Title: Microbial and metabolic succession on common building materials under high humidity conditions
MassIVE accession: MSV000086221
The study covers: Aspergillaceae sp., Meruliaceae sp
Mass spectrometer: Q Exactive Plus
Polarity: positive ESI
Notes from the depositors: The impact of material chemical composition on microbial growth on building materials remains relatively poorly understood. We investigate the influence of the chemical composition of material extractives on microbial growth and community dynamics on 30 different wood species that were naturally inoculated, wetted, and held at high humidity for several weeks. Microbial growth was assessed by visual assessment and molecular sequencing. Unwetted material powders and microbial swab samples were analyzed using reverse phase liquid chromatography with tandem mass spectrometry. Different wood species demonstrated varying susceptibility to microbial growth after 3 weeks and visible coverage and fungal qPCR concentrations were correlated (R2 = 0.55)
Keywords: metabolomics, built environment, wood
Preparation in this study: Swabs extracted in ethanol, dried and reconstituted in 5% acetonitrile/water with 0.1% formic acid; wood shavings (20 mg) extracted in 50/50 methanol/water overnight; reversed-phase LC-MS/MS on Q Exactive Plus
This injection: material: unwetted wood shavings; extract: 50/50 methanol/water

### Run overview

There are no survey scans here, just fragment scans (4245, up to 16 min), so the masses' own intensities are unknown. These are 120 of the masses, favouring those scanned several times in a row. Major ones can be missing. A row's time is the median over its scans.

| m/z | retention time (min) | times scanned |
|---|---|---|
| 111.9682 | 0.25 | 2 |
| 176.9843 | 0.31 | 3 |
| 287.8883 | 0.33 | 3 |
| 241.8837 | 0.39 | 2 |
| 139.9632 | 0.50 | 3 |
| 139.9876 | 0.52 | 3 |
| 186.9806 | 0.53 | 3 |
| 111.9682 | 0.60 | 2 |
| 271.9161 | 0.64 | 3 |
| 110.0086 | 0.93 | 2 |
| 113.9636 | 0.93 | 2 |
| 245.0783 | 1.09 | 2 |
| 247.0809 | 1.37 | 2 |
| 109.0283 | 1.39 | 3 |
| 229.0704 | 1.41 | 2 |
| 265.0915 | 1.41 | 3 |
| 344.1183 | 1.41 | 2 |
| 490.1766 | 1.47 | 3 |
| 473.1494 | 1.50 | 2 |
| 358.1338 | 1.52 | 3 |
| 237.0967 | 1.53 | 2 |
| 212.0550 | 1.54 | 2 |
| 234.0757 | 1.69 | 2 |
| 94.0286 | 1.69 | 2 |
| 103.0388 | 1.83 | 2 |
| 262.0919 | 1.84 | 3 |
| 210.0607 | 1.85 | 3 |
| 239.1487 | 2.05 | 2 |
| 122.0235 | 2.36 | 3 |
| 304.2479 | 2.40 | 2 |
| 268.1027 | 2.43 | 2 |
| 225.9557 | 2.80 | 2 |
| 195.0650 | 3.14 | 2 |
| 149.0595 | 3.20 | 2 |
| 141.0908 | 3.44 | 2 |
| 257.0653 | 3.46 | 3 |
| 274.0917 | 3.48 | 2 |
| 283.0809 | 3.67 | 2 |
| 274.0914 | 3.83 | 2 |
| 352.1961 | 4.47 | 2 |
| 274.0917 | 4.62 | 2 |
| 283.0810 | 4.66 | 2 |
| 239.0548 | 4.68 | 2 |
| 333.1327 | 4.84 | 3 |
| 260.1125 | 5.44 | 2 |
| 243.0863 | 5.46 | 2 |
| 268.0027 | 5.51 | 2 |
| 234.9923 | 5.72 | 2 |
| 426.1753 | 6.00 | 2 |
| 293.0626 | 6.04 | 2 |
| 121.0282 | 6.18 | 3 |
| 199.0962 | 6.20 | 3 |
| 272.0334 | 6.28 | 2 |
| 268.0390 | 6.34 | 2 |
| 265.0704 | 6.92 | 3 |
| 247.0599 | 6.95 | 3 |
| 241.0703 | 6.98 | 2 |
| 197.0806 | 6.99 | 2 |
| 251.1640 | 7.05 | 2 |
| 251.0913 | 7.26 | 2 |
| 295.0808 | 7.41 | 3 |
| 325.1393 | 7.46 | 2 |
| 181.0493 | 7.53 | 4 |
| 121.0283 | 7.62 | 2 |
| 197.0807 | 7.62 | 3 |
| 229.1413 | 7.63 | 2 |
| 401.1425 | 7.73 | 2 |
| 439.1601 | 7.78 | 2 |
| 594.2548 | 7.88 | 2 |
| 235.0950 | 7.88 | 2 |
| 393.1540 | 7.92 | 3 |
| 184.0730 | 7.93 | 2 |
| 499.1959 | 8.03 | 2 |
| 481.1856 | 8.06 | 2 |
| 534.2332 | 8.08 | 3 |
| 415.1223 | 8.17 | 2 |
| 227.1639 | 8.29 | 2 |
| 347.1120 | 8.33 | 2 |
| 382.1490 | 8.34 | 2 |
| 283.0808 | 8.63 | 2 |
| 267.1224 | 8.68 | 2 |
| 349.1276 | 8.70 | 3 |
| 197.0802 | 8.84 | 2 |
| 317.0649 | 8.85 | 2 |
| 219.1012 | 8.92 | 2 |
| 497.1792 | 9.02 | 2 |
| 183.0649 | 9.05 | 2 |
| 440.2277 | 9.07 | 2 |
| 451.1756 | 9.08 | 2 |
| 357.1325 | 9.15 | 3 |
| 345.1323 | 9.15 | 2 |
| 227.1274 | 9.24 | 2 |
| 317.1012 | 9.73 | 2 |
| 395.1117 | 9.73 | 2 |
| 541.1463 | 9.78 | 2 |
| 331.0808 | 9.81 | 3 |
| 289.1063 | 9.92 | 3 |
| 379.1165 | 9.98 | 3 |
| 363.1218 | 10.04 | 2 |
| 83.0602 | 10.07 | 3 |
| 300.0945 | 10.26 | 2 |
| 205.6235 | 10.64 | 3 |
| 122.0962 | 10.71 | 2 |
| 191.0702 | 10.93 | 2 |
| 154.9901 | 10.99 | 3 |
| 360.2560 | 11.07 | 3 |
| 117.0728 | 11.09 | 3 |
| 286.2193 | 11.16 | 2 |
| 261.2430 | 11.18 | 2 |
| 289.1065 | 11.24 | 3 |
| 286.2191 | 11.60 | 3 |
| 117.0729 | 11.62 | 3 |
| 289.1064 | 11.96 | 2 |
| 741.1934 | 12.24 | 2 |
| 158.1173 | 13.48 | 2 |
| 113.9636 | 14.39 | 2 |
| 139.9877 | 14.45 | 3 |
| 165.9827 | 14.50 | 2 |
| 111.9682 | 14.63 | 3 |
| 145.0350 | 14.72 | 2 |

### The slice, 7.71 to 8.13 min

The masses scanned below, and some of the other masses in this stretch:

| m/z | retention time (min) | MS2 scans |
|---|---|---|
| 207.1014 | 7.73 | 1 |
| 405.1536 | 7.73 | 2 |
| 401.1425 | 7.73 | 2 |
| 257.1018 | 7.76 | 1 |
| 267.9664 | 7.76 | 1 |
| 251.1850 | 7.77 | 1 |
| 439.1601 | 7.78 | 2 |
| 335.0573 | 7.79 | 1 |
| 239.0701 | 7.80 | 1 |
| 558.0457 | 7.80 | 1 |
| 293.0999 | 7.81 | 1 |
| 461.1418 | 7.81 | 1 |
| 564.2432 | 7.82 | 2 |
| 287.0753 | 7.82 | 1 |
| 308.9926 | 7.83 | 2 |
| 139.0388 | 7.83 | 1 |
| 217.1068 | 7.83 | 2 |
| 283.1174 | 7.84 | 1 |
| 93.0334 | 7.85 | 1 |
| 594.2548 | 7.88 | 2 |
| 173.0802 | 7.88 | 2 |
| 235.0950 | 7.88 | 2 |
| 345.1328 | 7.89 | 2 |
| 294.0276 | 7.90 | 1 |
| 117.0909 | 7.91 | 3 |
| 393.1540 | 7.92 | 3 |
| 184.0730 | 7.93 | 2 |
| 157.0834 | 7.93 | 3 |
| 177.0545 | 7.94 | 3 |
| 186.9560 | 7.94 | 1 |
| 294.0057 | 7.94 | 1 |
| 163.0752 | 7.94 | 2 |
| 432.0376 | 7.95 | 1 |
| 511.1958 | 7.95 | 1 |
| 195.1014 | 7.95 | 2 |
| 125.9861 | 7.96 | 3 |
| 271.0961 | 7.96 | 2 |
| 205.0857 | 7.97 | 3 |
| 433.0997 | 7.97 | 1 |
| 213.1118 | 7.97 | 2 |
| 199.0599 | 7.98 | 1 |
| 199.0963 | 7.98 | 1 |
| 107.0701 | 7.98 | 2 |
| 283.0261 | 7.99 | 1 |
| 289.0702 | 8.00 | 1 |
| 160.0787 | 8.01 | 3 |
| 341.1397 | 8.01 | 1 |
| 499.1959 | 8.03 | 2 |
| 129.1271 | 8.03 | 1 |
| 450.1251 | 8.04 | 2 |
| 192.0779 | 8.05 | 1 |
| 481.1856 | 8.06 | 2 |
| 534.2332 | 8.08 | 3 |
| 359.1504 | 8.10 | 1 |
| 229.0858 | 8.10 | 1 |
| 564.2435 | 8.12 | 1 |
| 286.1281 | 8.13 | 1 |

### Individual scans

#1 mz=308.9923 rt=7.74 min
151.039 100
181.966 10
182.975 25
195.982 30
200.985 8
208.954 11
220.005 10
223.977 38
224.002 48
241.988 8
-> Likely inorganic or metal-containing ion. Estimated probability 0.80.

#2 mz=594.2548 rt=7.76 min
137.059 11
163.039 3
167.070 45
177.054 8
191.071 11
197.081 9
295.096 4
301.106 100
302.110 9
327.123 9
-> Ion C29H40NO12+, likely [M+NH4]+ of C29H36O12; structure open. Estimated probability 0.99.
Fragment ions: 137.059 = C8H9O2+; 167.070 = C9H11O3+; 177.054 = C10H9O3+; 191.071 = C11H11O3+; 197.081 = C10H13O4+; 301.106 = C17H17O5+; 327.123 = C19H19O5+

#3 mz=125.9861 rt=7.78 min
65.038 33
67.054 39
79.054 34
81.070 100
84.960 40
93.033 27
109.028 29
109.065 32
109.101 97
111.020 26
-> No annotation.

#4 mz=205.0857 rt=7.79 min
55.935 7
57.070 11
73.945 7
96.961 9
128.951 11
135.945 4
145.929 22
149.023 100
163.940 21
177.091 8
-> Tentatively Monobutyl phthalate, CCCCOC(=O)c1ccccc1C(=O)O (C12H14O4, [M+H-H2O]+). Estimated probability 0.59. Likely class: Benzene and substituted derivatives.
Possible structures for C12H14O4 [M+H-H2O]+ (probability): Monobutyl phthalate, CCCCOC(=O)c1ccccc1C(=O)O: 0.59; other: 0.41
Fragment ions: 57.070 = C4H9+; 149.023 = C8H5O3+; 177.091 = C11H13O2+

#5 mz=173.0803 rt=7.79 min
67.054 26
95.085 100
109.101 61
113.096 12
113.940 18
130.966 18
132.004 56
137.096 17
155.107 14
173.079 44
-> Ion formula probably C8H13O4+.

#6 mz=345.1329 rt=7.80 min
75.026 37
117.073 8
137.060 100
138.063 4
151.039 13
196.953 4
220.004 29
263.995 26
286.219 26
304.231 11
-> Ion C19H21O6+, likely [M+H]+ of C19H20O6; structure open. Some main peaks are unassigned, so the spectrum may be mixed.

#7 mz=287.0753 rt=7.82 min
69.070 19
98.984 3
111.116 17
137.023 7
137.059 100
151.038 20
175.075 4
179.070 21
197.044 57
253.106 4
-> Ion C12H15O8+, likely [M+H]+ of C12H14O8; structure open. Estimated probability 0.81.
Fragment ions: 69.070 = C5H9+; 137.023 = C7H5O3+; 137.059 = C8H9O2+; 151.038 = C8H7O3+; 179.070 = C10H11O3+; 197.044 = C9H9O5+

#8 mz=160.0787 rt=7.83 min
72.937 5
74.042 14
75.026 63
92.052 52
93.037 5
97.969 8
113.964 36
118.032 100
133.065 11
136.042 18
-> Losses from the precursor: C3H6 to 118.032. Tentative formulas, best first: C7H14NOS+ 0.70. Under C7H14NOS+: fragments: 118.032 C4H8NOS+, 93.037 C3H9OS+, 92.052 C3H10NS+, 75.026 C3H7S+.

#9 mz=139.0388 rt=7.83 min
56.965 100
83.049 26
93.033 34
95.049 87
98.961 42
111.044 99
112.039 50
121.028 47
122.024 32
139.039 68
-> Composition C7H7O3+; not identified further. Estimated probability 1.00.
Fragment ions: 83.049 = C5H7O+; 93.033 = C6H5O+; 95.049 = C6H7O+; 111.044 = C6H7O2+; 121.028 = C7H5O2+; 139.039 = precursor

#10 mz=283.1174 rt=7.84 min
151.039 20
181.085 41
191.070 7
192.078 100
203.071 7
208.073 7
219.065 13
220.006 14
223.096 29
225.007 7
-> Ion C14H19O6+, likely [M+H]+ of C14H18O6; structure open. Estimated probability 0.98.
Possible structures for C14H18O6 [M+H]+ (probability): [2-oxo-1-(3,4,5-trimethoxyphenyl)propyl] acetate, COc1cc(C(OC(C)=O)C(C)=O)cc(OC)c1OC: 0.11; COc1cc(C2OC2COC(C)=O)cc(OC)c1OC (in silico): 0.05; other: 0.84
Fragment ions: 151.039 = C8H7O3+; 181.085 = C10H13O3+; 191.070 = C11H11O3+; 192.078 = C11H12O3+•; 203.071 = C12H11O3+; 219.065 = C12H11O4+; 223.096 = C12H15O4+

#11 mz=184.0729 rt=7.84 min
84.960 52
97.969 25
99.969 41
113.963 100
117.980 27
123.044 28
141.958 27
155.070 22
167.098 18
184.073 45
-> Ion formula probably C5H15NO4P+. The call may need more than this one scan. Some main peaks are unassigned, so the spectrum may be mixed.

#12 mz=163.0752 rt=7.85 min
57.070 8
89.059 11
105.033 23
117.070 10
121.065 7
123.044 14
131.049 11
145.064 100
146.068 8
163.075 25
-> Composition C10H11O2+; not identified further. Estimated probability 1.00.
Fragment ions: 105.033 = C7H5O+; 117.070 = C9H9+; 121.065 = C8H9O+; 123.044 = C7H7O2+; 131.049 = C9H7O+; 145.064 = C10H9O+; 163.075 = precursor

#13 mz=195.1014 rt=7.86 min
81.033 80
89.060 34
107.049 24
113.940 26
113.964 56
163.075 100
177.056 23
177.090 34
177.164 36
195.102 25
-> Ion C11H15O3+, likely [M+H]+ of C11H14O3; structure open. Estimated probability 0.88.
Fragment ions: 81.033 = C5H5O+; 107.049 = C7H7O+; 163.075 = C10H11O2+; 177.090 = C11H13O2+; 195.102 = precursor

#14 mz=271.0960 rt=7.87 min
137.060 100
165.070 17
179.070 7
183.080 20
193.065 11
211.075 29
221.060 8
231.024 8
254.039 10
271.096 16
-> Composition C16H15O4+; not identified further. May be an in-source fragment. Estimated probability 1.00.
Fragment ions: 137.060 = C8H9O2+; 165.070 = C13H9+; 179.070 = C10H11O3+; 183.080 = C13H11O+; 193.065 = C14H9O+; 211.075 = C14H11O2+; 221.060 = C15H9O2+; 271.096 = precursor

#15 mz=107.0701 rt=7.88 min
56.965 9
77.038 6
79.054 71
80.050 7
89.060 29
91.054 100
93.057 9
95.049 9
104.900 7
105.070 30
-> Composition C4H11O3+; not identified further. Some main peaks are unassigned, so the spectrum may be mixed.

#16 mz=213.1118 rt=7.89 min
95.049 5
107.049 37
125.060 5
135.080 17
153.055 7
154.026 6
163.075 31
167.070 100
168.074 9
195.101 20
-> Composition C11H17O4+; not identified further. Estimated probability 1.00. Likely class: Phenols.
Fragment ions: 95.049 = C6H7O+; 107.049 = C7H7O+; 125.060 = C7H9O2+; 135.080 = C9H11O+; 153.055 = C8H9O3+; 163.075 = C10H11O2+; 167.070 = C9H11O3+; 195.101 = C11H15O3+

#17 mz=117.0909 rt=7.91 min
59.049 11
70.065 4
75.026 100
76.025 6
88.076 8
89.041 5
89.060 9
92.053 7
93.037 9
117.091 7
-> Composition C6H13O2+; not identified further. A better scan would help confirm this. Some main peaks are unassigned, so the spectrum may be mixed.

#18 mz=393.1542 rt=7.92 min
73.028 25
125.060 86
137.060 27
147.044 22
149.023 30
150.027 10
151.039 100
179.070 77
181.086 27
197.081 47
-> Composition C20H25O8+; not identified further. Estimated probability 1.00.
Fragment ions: 73.028 = C3H5O2+; 125.060 = C7H9O2+; 137.060 = C8H9O2+; 147.044 = C9H7O2+; 149.023 = C8H5O3+; 151.039 = C8H7O3+; 179.070 = C10H11O3+; 181.086 = C10H13O3+; 197.081 = C10H13O4+

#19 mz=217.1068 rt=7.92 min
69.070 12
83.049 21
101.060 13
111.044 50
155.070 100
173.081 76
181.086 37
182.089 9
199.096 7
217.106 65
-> Tentatively Lactone G (AA-DEG), O=C1CCCCC(=O)OCCOCCO1 (C10H16O5, [M+H]+). Estimated probability 0.60.
Possible structures for C10H16O5 [M+H]+ (probability): Lactone G (AA-DEG), O=C1CCCCC(=O)OCCOCCO1: 0.60; other: 0.40
Fragment ions: 69.070 = C5H9+; 83.049 = C5H7O+; 101.060 = C5H9O2+; 111.044 = C6H7O2+; 155.070 = C8H11O3+; 173.081 = C8H13O4+; 181.086 = C10H13O3+; 199.096 = C10H15O4+; 217.106 = precursor

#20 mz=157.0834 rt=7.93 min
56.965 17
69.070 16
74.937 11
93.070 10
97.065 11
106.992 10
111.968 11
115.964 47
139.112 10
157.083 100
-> Composition C6H14NaO3+; not identified further. This ion alone may not settle the call.

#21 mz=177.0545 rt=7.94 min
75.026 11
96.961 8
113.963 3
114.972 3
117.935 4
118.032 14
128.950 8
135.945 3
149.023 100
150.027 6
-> Tentatively Monoethyl phthalate, CCOC(=O)c1ccccc1C(=O)O (C10H10O4, [M+H-H2O]+). Estimated probability 0.50.
Possible structures for C10H10O4 [M+H-H2O]+ (probability): Monoethyl phthalate, CCOC(=O)c1ccccc1C(=O)O: 0.50; other: 0.50
Fragment ions: 149.023 = C8H5O3+

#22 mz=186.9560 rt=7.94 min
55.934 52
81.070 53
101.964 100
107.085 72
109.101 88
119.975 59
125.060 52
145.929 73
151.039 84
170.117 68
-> Reads as iron adduct ion (FeC4H5NO4+). Estimated probability 0.91.

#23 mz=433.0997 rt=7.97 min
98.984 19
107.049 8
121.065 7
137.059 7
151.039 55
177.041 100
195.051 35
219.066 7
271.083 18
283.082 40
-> Tentative formulas, best first: C21H18N2NaO7+ 0.12.

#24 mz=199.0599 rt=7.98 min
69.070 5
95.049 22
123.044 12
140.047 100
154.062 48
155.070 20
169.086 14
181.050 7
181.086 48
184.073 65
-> Losses from the precursor: CO2 to 155.070. Small ions: 69.070 C5H9+.

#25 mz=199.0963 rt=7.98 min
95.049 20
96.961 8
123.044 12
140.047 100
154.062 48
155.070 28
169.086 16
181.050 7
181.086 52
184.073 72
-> Best formula C10H14O4 as [M+H]+; not identified further.
Fragment ions: 95.049 = C6H7O+; 123.044 = C7H7O2+; 140.047 = C7H8O3+•; 154.062 = C8H10O3+•; 155.070 = C8H11O3+; 169.086 = C9H13O3+; 181.086 = C10H13O3+

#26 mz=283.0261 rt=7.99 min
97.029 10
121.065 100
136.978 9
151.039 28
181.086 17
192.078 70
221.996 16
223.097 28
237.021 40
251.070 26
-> Losses from the precursor: CH2O2 to 237.021. Small ions: 97.029 C5H5O2+.

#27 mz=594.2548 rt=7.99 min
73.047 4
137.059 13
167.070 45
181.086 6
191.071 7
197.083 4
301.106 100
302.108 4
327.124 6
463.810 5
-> Ion C29H40NO12+, likely [M+NH4]+ of C29H36O12; structure open. Estimated probability 0.98.
Fragment ions: 137.059 = C8H9O2+; 167.070 = C9H11O3+; 181.086 = C10H13O3+; 191.071 = C11H11O3+; 301.106 = C17H17O5+; 327.124 = C19H19O5+

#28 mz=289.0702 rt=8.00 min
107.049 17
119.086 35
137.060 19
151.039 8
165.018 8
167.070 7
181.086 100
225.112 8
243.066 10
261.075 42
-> Composition C15H13O6+; not identified further.

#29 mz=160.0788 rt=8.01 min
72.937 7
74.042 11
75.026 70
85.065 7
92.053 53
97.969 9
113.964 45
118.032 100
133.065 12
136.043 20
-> Losses from the precursor: C3H6 to 118.032. Tentative formulas, best first: C7H14NOS+ 0.53. Under C7H14NOS+: fragment formulas: 118.032 C4H8NOS+, 92.053 C3H10NS+, 85.065 C5H9O+, 75.026 C3H7S+.

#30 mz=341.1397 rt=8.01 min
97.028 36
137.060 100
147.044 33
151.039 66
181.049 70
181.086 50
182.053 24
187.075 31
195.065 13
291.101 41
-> Composition C20H21O5+; not identified further. Estimated probability 0.98.
Fragment ions: 97.028 = C5H5O2+; 137.060 = C8H9O2+; 147.044 = C9H7O2+; 151.039 = C8H7O3+; 181.049 = C9H9O4+; 181.086 = C10H13O3+; 187.075 = C12H11O2+; 195.065 = C10H11O4+; 291.101 = C19H15O3+

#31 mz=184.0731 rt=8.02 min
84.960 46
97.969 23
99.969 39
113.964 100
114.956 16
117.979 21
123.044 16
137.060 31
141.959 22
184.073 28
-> Ion formula probably C5H15NO4P+. The call may need more than this one scan. Some main peaks are unassigned, so the spectrum may be mixed.

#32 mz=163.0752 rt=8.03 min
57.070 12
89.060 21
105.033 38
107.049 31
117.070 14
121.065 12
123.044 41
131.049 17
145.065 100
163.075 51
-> Composition C10H11O2+; not identified further. Estimated probability 1.00.
Fragment ions: 105.033 = C7H5O+; 107.049 = C7H7O+; 117.070 = C9H9+; 121.065 = C8H9O+; 123.044 = C7H7O2+; 131.049 = C9H7O+; 145.065 = C10H9O+; 163.075 = precursor

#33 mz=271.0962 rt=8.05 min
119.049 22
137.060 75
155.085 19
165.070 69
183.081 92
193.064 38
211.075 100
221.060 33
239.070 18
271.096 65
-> Composition C16H15O4+; not identified further. Estimated probability 1.00.
Fragment ions: 119.049 = C8H7O+; 137.060 = C8H9O2+; 155.085 = C12H11+; 165.070 = C13H9+; 183.081 = C13H11O+; 193.064 = C14H9O+; 211.075 = C14H11O2+; 221.060 = C15H9O2+; 239.070 = C15H11O3+; 271.096 = precursor

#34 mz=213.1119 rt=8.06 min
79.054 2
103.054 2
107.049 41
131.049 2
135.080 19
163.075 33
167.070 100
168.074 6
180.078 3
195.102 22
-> Composition C11H17O4+; not identified further. Estimated probability 1.00.
Fragment ions: 107.049 = C7H7O+; 135.080 = C9H11O+; 163.075 = C10H11O2+; 167.070 = C9H11O3+; 195.102 = C11H15O3+

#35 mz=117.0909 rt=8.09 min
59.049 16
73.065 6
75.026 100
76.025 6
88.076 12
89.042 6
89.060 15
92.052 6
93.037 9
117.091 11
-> Composition C6H13O2+; not identified further. A better scan would help confirm this. Some main peaks are unassigned, so the spectrum may be mixed.

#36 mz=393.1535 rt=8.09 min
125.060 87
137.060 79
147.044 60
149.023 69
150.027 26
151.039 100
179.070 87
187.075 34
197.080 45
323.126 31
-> Ion formula probably C20H25O8+. Estimated probability 0.68.
Fragment ions: 125.060 = C7H9O2+; 137.060 = C8H9O2+; 147.044 = C9H7O2+; 149.023 = C8H5O3+; 151.039 = C8H7O3+; 179.070 = C10H11O3+; 187.075 = C12H11O2+; 197.080 = C10H13O4+

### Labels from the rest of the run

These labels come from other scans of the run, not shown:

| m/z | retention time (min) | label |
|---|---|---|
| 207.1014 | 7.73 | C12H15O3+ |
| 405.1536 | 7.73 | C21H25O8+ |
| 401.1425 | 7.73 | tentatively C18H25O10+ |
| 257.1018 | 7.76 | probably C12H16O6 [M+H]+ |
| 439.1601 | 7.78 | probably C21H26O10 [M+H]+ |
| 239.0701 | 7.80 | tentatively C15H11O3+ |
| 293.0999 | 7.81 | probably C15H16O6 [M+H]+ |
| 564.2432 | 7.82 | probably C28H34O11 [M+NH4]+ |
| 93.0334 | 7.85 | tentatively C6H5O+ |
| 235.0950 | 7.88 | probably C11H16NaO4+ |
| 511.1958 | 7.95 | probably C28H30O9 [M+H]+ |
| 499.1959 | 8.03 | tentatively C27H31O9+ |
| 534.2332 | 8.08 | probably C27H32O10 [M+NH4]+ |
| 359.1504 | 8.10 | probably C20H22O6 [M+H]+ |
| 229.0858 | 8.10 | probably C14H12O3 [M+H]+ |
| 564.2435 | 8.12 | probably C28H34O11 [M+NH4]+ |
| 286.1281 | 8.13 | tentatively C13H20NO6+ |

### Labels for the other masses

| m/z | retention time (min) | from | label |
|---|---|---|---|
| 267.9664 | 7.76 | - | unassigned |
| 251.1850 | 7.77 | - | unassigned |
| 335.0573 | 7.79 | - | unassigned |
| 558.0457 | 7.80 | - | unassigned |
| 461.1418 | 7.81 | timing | probably [M+Na]+ of the molecule that gives 439.1601 (C21H26O10) |
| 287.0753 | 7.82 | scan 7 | probably C12H14O8 [M+H]+ |
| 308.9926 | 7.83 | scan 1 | probably an inorganic or metal-containing ion |
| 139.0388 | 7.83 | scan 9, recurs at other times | C7H7O3+ (perhaps background, or a peak's tail) |
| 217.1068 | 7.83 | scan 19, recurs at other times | tentatively Lactone G (AA-DEG), C10H16O5 [M+H]+, usually a lab contaminant (perhaps background, or a peak's tail) |
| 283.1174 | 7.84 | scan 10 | probably C14H18O6 [M+H]+ |
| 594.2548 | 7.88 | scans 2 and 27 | probably C29H36O12 [M+NH4]+ |
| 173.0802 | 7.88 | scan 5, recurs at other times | tentatively C8H13O4+ (perhaps background, or a peak's tail) |
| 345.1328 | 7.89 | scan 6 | probably C19H20O6 [M+H]+ (the spectrum may be mixed) |
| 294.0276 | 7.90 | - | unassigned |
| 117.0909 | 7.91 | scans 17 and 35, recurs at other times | probably C6H13O2+ (the spectrum may be mixed) (perhaps background, or a peak's tail) |
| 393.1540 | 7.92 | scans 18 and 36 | C20H25O8+ |
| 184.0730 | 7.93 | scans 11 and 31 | tentatively C5H15NO4P+ (the spectrum may be mixed) |
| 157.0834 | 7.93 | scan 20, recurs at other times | probably C6H14NaO3+ (perhaps background, or a peak's tail) |
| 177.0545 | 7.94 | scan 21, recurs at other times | tentatively Monoethyl phthalate, C10H10O4 [M+H-H2O]+, usually a lab contaminant (perhaps background, or a peak's tail) |
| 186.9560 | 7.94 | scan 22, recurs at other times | probably an iron adduct ion (perhaps background, or a peak's tail) |
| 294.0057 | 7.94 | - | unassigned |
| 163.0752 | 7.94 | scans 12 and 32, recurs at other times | C10H11O2+ (perhaps background, or a peak's tail) |
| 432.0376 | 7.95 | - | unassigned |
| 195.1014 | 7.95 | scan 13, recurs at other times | probably C11H14O3 [M+H]+ (perhaps background, or a peak's tail) |
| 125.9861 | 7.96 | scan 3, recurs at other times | unassigned (perhaps background, or a peak's tail) |
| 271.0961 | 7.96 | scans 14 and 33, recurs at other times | C16H15O4+ (perhaps background, or a peak's tail) |
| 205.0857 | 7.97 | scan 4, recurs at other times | tentatively Monobutyl phthalate, C12H14O4 [M+H-H2O]+, usually a lab contaminant (perhaps background, or a peak's tail) |
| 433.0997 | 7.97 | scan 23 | unassigned |
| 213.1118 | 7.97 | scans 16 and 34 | C11H17O4+ |
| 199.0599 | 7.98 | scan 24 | unassigned |
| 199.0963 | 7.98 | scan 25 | probably C10H14O4 [M+H]+ |
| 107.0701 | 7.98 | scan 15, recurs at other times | probably C4H11O3+ (the spectrum may be mixed) (perhaps background, or a peak's tail) |
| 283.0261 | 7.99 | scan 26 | unassigned |
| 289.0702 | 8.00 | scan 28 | probably C15H13O6+ |
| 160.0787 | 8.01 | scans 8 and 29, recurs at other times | unassigned (perhaps background, or a peak's tail) |
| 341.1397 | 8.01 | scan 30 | C20H21O5+ |
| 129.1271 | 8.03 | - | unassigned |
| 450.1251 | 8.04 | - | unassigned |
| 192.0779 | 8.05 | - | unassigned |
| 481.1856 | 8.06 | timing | probably [M+H-2H2O]+ of the molecule that gives 534.2332 (C27H32O10) |

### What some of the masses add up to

- At 7.78 min, 2 masses probably come from one molecule, C21H26O10: 439.1601 [M+H]+ and 461.1418 [M+Na]+.
- At 8.08 min, 2 masses probably come from one molecule, C27H32O10: 534.2332 [M+NH4]+ and 481.1856 [M+H-2H2O]+.